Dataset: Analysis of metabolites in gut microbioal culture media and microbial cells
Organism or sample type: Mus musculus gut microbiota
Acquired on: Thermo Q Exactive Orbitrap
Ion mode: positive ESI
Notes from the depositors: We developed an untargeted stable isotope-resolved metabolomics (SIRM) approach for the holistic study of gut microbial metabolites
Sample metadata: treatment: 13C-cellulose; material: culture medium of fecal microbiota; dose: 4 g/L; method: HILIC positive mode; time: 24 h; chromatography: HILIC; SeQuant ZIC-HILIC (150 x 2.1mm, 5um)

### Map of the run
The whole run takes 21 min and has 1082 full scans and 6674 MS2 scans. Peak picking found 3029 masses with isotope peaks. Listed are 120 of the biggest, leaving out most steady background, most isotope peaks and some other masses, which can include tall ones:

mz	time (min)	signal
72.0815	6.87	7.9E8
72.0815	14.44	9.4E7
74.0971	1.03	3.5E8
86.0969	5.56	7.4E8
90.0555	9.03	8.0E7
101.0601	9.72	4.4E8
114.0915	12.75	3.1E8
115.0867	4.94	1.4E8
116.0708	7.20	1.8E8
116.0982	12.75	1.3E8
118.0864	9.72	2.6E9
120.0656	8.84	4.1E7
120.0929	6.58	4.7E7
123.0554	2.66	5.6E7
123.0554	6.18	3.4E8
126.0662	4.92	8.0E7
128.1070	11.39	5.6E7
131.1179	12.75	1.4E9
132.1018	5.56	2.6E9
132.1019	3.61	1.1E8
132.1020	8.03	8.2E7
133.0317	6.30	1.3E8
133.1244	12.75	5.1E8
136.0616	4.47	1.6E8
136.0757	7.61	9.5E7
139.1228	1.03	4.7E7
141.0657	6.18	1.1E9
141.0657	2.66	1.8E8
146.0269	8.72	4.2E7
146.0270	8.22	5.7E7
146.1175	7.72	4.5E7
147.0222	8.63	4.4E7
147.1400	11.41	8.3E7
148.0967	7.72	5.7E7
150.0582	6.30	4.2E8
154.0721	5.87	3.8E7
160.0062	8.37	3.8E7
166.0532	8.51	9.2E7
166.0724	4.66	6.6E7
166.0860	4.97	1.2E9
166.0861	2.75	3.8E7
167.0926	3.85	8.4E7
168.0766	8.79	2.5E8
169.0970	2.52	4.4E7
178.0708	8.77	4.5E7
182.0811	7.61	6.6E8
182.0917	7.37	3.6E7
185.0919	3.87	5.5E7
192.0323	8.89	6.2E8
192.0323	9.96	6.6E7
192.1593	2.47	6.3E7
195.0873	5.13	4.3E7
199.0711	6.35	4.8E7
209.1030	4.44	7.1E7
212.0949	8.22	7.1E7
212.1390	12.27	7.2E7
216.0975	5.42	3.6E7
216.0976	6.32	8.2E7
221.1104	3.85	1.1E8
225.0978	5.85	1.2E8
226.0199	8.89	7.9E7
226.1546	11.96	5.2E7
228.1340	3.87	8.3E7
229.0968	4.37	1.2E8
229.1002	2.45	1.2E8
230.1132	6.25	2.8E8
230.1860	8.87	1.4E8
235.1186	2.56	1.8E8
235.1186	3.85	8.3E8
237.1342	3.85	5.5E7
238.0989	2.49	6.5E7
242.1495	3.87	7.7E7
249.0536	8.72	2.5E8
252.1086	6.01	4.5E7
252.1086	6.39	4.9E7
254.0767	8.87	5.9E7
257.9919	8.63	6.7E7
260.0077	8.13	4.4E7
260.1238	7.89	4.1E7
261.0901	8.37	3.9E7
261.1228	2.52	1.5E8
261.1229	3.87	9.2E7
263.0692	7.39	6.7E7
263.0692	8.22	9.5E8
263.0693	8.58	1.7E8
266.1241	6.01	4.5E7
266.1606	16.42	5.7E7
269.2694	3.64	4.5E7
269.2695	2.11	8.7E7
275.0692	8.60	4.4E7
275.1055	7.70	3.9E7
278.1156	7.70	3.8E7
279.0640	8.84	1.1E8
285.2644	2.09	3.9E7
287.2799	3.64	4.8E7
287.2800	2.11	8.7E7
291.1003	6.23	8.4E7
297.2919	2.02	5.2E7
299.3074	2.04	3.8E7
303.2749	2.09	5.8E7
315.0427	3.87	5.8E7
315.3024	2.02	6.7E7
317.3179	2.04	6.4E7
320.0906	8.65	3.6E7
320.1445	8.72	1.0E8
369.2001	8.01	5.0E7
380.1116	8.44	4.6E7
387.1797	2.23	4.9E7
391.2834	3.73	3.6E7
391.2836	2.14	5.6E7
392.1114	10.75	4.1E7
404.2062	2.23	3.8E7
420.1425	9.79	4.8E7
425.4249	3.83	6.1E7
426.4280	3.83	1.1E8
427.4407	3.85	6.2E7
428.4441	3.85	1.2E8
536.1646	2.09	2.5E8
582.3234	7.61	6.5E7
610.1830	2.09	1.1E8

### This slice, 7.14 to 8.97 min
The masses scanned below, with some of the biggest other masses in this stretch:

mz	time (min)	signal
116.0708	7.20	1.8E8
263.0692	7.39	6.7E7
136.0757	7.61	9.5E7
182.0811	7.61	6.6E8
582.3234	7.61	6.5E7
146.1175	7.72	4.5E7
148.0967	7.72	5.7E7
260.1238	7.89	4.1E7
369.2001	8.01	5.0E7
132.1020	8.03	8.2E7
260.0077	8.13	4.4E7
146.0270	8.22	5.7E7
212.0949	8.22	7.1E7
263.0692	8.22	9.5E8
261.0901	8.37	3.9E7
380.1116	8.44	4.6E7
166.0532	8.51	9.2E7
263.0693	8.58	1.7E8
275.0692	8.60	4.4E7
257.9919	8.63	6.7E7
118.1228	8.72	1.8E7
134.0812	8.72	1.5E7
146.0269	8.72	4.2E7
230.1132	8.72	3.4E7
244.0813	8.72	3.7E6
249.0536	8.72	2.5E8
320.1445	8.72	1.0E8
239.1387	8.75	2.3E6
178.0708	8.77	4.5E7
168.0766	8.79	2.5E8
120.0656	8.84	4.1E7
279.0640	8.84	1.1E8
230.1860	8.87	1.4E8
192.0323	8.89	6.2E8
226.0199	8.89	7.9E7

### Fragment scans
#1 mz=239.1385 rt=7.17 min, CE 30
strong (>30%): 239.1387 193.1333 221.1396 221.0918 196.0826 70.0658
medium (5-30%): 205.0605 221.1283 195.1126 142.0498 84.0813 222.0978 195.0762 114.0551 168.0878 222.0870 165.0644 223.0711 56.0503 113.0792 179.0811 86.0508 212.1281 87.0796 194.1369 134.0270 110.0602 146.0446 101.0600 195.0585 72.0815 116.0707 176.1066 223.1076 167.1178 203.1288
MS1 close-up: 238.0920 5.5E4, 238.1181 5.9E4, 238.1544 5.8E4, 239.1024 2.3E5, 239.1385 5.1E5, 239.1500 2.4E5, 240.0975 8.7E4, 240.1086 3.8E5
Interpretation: Tentative composition C12H19N2O3+. This spectrum alone may not be enough to confirm it.

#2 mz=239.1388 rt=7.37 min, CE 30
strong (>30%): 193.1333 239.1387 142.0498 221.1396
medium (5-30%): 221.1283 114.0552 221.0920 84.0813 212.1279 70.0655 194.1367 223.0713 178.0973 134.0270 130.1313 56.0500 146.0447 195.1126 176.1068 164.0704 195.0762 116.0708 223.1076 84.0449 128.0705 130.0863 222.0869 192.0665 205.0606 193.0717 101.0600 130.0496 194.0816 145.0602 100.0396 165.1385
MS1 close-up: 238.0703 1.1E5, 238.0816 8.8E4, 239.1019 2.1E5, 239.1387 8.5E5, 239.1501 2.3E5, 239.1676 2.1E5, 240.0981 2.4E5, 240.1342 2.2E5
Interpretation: Likely formula C12H18N2O3 ([M+H]+, ion C12H19N2O3+).
Candidates for C12H18N2O3 [M+H]+, with the chance of each:
- NCCCNC(Cc1ccc(O)cc1)C(=O)O (0.14)
- not listed (0.86)
Peak formulas, by exact mass:
- 56.0500: C3H6N+
- 70.0655: C4H8N+
- 84.0449: C4H6NO+
- 84.0813: C5H10N+
- 100.0396: C4H6NO2+
- 101.0600: C5H9O2+
- 114.0552: C5H8NO2+
- 116.0708: C5H10NO2+
- 128.0705: C6H10NO2+
- 130.0496: C5H8NO3+
- 130.0863: C6H12NO2+
- 142.0498: C6H8NO3+ (C6H11N lost)
- 145.0602: C5H9N2O3+ (C7H10 lost)
- 164.0704: C9H10NO2+ (C3H9NO lost)
- 165.1385: C10H17N2+ (C2H2O3 lost)
- 176.1068: C11H14NO+ (CH5NO2 lost)
- 193.1333: C11H17N2O+ (CH2O2 lost)
- 194.0816: C10H12NO3+ (C2H7N lost)
- 195.0762: C9H11N2O3+ (C3H8 lost)
- 195.1126: C10H15N2O2+ (C2H4O lost)
- 212.1279: C11H18NO3+ (HCN lost)
- 221.1283: C12H17N2O2+ (H2O lost)
- 223.1076: C11H15N2O3+ (CH4 lost)
- 239.1387: precursor

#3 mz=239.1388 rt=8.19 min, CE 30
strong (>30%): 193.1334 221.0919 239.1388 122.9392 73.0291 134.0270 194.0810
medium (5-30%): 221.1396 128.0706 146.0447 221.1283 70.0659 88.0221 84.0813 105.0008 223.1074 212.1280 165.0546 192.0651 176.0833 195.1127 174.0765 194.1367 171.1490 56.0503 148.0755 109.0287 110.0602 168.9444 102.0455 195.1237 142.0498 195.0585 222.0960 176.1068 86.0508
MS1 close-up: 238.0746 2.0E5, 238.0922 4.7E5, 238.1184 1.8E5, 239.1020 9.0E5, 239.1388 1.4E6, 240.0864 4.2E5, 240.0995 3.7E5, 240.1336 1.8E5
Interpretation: [M+H]+ of C12H18N2O3; probably NCCCNC(Cc1ccc(O)cc1)C(=O)O or a near isomer. Likely class: Carboxylic acids and derivatives.
Candidates for C12H18N2O3 [M+H]+, with the chance of each:
- NCCCNC(Cc1ccc(O)cc1)C(=O)O (0.42)
- not listed (0.58)
Peak formulas, by exact mass:
- 56.0503: C3H6N+
- 70.0659: C4H8N+
- 73.0291: C3H5O2+
- 84.0813: C5H10N+
- 109.0287: C6H5O2+
- 110.0602: C6H8NO+
- 128.0706: C6H10NO2+
- 142.0498: C6H8NO3+ (C6H11N lost)
- 148.0755: C9H10NO+ (C3H9NO2 lost)
- 165.0546: C9H9O3+ (C3H10N2 lost)
- 176.0833: C11H12O2+•
- 176.1068: C11H14NO+ (CH5NO2 lost)
- 193.1334: C11H17N2O+ (CH2O2 lost)
- 194.0810: C10H12NO3+ (C2H7N lost)
- 195.1127: C10H15N2O2+ (C2H4O lost)
- 212.1280: C11H18NO3+ (HCN lost)
- 221.1283: C12H17N2O2+ (H2O lost)
- 223.1074: C11H15N2O3+ (CH4 lost)
- 239.1388: precursor

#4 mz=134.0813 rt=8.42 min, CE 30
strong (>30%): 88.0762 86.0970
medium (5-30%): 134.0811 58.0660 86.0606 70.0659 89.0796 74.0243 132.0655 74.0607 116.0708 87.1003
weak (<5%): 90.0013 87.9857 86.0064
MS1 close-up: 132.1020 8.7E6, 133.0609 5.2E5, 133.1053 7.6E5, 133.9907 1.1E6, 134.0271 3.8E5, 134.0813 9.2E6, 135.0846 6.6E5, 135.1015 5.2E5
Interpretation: Likely formula C5H11NO3 ([M+H]+, ion C5H12NO3+). Likely class: Carboxylic acids and derivatives.
Peak formulas, by exact mass:
- 58.0660: C3H8N+ (C2H4O3 lost)
- 70.0659: C4H8N+ (CH2O2 + H2O lost)
- 74.0243: C2H4NO2+ (C3H8O lost)
- 74.0607: C3H8NO+ (C2H4O2 lost)
- 86.0606: C4H8NO+ (CH4O2 lost)
- 88.0762: C4H10NO+ (CH2O2 lost)
- 116.0708: C5H10NO2+ (H2O lost)
- 134.0811: precursor

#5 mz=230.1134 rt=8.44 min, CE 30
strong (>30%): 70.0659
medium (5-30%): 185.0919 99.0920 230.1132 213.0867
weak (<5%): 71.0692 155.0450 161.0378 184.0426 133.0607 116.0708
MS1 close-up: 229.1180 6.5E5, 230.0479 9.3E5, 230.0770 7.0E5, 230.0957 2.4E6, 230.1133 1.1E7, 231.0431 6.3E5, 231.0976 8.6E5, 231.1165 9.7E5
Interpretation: [M+H]+ of C9H15N3O4; a weak lead is prolylasparagine, NC(=O)CC(NC(=O)C1CCCN1)C(=O)O or something close to it.
Peak formulas, by exact mass:
- 70.0659: C4H8N+
- 99.0920: C5H11N2+
- 155.0450: C6H7N2O3+ (C3H9NO lost)
- 185.0919: C8H13N2O3+ (CH3NO lost)
- 213.0867: C9H13N2O4+ (NH3 lost)
- 230.1132: precursor

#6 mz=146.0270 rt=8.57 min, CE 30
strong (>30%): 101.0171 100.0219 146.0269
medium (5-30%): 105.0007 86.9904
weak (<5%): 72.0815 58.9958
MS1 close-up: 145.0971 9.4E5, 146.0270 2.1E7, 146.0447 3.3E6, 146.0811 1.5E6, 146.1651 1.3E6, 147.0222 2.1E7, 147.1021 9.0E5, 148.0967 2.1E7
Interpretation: Likely formula C5H7NO2S ([M+H]+, ion C5H8NO2S+).

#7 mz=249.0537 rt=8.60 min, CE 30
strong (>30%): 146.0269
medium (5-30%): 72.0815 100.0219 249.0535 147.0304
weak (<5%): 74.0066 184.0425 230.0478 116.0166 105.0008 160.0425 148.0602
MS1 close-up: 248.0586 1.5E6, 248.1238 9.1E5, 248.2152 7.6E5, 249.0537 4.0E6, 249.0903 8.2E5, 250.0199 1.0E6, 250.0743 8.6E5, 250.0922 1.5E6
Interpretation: Likely formula C8H12N2O5S ([M+H]+, ion C8H13N2O5S+). Likely class: Carboxylic acids and derivatives.
Candidates for C8H12N2O5S [M+H]+, with the chance of each:
- CC1(C(=O)NCC(=O)O)NC(C(=O)O)CS1 (in silico) (0.16)
- O=C(O)CNC(=O)C1CSCC(C(=O)O)N1 (in silico) (0.03)
- not listed (0.81)
Peak formulas, by exact mass:
- 72.0815: C4H10N+
- 74.0066: C2H4NS+
- 100.0219: C4H6NS+
- 146.0269: C5H8NO2S+
- 249.0535: precursor

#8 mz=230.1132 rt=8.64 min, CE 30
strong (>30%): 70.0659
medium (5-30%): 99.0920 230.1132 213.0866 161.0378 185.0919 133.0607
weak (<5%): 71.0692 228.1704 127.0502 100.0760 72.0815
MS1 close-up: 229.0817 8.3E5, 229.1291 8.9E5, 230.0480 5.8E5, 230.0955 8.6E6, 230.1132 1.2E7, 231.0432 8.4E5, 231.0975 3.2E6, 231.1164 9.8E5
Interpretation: [M+H]+ of C9H15N3O4; a weak lead is prolylasparagine, NC(=O)CC(NC(=O)C1CCCN1)C(=O)O or something close to it.
Peak formulas, by exact mass:
- 70.0659: C4H8N+
- 99.0920: C5H11N2+
- 133.0607: C4H9N2O3+ (C5H7NO lost)
- 185.0919: C8H13N2O3+ (CH3NO lost)
- 213.0866: C9H13N2O4+ (NH3 lost)
- 230.1132: precursor

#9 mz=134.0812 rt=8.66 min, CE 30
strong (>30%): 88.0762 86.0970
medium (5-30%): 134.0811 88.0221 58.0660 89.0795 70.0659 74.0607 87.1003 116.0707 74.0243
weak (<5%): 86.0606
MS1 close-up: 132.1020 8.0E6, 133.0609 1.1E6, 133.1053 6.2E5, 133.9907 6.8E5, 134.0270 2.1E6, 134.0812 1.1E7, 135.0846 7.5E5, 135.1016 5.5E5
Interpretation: Likely formula C5H11NO3 ([M+H]+, ion C5H12NO3+). Likely class: Carboxylic acids and derivatives.
Peak formulas, by exact mass:
- 58.0660: C3H8N+ (C2H4O3 lost)
- 70.0659: C4H8N+ (CH2O2 + H2O lost)
- 74.0243: C2H4NO2+ (C3H8O lost)
- 74.0607: C3H8NO+ (C2H4O2 lost)
- 88.0762: C4H10NO+ (CH2O2 lost)
- 116.0707: C5H10NO2+ (H2O lost)
- 134.0811: precursor

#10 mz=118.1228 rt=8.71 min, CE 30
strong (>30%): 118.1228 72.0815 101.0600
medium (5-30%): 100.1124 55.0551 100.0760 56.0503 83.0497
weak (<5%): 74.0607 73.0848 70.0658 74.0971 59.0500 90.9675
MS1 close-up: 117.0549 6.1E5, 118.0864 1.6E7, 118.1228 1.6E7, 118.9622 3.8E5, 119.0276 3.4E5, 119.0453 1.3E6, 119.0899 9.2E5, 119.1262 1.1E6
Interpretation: [M+H]+ of C6H15NO; a weak lead is N,N-Diethylethanolamine, CCN(CC)CCO or something close to it. Likely class: Organonitrogen compounds. The spectrum may be mixed.
Candidates for C6H15NO [M+H]+, with the chance of each:
- N,N-Diethylethanolamine, CCN(CC)CCO (0.37)
- not listed (0.63)
Peak formulas, by exact mass:
- 55.0551: C4H7+
- 56.0503: C3H6N+
- 72.0815: C4H10N+ (C2H6O lost)
- 74.0607: C3H8NO+ (C3H8 lost)
- 100.1124: C6H14N+ (H2O lost)
- 118.1228: precursor

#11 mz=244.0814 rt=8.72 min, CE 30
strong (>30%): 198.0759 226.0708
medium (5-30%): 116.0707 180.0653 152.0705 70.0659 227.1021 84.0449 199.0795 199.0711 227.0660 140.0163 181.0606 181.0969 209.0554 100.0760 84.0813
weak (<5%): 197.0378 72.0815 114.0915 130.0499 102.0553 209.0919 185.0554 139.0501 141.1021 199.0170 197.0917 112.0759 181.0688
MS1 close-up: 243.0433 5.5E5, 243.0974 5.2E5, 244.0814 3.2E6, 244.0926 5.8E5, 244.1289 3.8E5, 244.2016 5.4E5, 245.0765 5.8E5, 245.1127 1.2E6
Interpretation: Likely formula C10H13NO6 ([M+H]+, ion C10H14NO6+). Likely class: Carboxylic acids and derivatives.
Peak formulas, by exact mass:
- 70.0659: C4H8N+
- 72.0815: C4H10N+
- 84.0449: C4H6NO+
- 84.0813: C5H10N+
- 100.0760: C5H10NO+
- 114.0915: C6H12NO+
- 116.0707: C5H10NO2+
- 152.0705: C8H10NO2+ (C2H4O4 lost)
- 180.0653: C9H10NO3+ (CH2O2 + H2O lost)
- 198.0759: C9H12NO4+ (CH2O2 lost)
- 226.0708: C10H12NO5+ (H2O lost)

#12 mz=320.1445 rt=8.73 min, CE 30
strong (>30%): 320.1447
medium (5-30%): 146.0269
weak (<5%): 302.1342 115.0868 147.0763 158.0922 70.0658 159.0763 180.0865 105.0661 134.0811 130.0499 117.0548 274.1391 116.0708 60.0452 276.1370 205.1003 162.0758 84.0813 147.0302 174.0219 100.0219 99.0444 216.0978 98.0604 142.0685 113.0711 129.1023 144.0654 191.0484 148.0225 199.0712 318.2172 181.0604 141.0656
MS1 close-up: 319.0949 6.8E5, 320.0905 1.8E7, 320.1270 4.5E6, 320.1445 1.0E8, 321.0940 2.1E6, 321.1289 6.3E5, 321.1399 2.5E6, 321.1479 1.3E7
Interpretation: Mass differences fit H2O to 302.1342, CH2O2 to 274.1391, C6H10O5 to 158.0922. Small ions: 159.0763 C6H11N2O3+, 158.0922 C6H12N3O2+, 147.0763 C5H11N2O3+, 144.0654 C6H10NO3+, 134.0811 C5H12NO3+, 130.0499 C5H8NO3+, 117.0548 C5H9O3+, 116.0708 C5H10NO2+, 115.0868 C5H11N2O+, 113.0711 C5H9N2O+, 105.0661 C3H9N2O2+, 99.0444 C5H7O2+, 98.0604 C5H8NO+, 84.0813 C5H10N+, 70.0658 C4H8N+, 60.0452 C2H6NO+. Often a marker: 70.0658 (proline immonium); isomers are possible.

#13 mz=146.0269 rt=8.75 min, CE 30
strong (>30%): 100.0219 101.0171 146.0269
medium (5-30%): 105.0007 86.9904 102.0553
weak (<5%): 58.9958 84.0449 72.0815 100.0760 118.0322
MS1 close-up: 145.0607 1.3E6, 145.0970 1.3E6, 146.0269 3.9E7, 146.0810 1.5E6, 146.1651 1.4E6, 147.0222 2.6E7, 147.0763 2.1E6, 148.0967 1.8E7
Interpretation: The ion is C5H8NO2S+. Likely class: Carboxylic acids and derivatives.
Peak formulas, by exact mass:
- 58.9958: C2H3S+ (C3H5NO2 lost)
- 84.0449: C4H6NO+ (CH2OS lost)
- 86.9904: C3H3OS+ (C2H5NO lost)
- 100.0219: C4H6NS+ (CH2O2 lost)
- 102.0553: C4H8NO2+ (CS lost)
- 105.0007: C3H5O2S+ (C2H3N lost)
- 146.0269: precursor

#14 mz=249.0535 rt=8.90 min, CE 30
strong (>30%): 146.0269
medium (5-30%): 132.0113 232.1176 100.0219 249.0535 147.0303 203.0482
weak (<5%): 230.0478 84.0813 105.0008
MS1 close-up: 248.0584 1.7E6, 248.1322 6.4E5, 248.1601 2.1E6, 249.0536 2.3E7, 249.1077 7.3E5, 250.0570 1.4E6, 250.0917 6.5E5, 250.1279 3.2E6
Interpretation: Likely formula C8H12N2O5S ([M+H]+, ion C8H13N2O5S+). Likely class: Carboxylic acids and derivatives.
Candidates for C8H12N2O5S [M+H]+, with the chance of each:
- CC1(C(=O)NCC(=O)O)NC(C(=O)O)CS1 (in silico) (0.16)
- O=C(O)CNC(=O)C1CSCC(C(=O)O)N1 (in silico) (0.03)
- not listed (0.81)
Peak formulas, by exact mass:
- 84.0813: C5H10N+
- 100.0219: C4H6NS+
- 132.0113: C4H6NO2S+
- 146.0269: C5H8NO2S+
- 203.0482: C7H11N2O3S+ (CH2O2 lost)
- 249.0535: precursor

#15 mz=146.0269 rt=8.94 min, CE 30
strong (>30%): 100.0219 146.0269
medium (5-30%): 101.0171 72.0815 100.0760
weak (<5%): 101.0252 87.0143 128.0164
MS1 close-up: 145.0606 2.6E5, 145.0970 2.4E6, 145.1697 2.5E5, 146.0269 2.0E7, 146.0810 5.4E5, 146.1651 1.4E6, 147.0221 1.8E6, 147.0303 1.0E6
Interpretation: The ion is C5H8NO2S+. Likely class: Carboxylic acids and derivatives. Possibly formed in the source.
Peak formulas, by exact mass:
- 100.0219: C4H6NS+ (CH2O2 lost)
- 146.0269: precursor

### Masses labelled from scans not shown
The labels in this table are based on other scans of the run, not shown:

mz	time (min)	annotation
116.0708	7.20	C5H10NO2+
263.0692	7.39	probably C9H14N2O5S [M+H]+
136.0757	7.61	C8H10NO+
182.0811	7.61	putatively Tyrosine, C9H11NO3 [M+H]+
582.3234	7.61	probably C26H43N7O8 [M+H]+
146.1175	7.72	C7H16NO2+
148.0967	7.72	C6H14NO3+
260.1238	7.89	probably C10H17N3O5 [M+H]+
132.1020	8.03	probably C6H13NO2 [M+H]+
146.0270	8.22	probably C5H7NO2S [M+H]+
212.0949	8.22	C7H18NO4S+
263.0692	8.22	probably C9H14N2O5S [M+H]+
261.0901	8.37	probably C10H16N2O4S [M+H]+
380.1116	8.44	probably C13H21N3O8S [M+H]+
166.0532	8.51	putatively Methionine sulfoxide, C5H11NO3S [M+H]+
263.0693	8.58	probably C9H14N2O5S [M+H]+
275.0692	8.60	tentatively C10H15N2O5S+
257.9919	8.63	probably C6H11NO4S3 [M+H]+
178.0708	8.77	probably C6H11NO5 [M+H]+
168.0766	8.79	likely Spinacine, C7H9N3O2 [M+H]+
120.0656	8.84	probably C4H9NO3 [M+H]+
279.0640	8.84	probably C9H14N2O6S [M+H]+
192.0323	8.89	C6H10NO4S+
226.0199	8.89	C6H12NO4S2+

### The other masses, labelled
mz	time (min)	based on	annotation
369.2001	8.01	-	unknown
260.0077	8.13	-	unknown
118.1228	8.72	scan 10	tentatively N,N-Diethylethanolamine or an isomer, C6H15NO [M+H]+ (the spectrum may be mixed), usually a lab contaminant
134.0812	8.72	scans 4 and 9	probably C5H11NO3 [M+H]+
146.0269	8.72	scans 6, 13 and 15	probably C5H7NO2S [M+H]+
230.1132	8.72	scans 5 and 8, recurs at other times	tentatively prolylasparagine or an isomer, C9H15N3O4 [M+H]+ (perhaps background, or a peak's tail)
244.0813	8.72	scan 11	probably C10H13NO6 [M+H]+
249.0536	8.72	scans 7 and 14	probably C8H12N2O5S [M+H]+
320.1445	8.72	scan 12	unknown
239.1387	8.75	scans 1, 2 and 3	likely NCCCNC(Cc1ccc(O)cc1)C(=O)O or an isomer, C12H18N2O3 [M+H]+
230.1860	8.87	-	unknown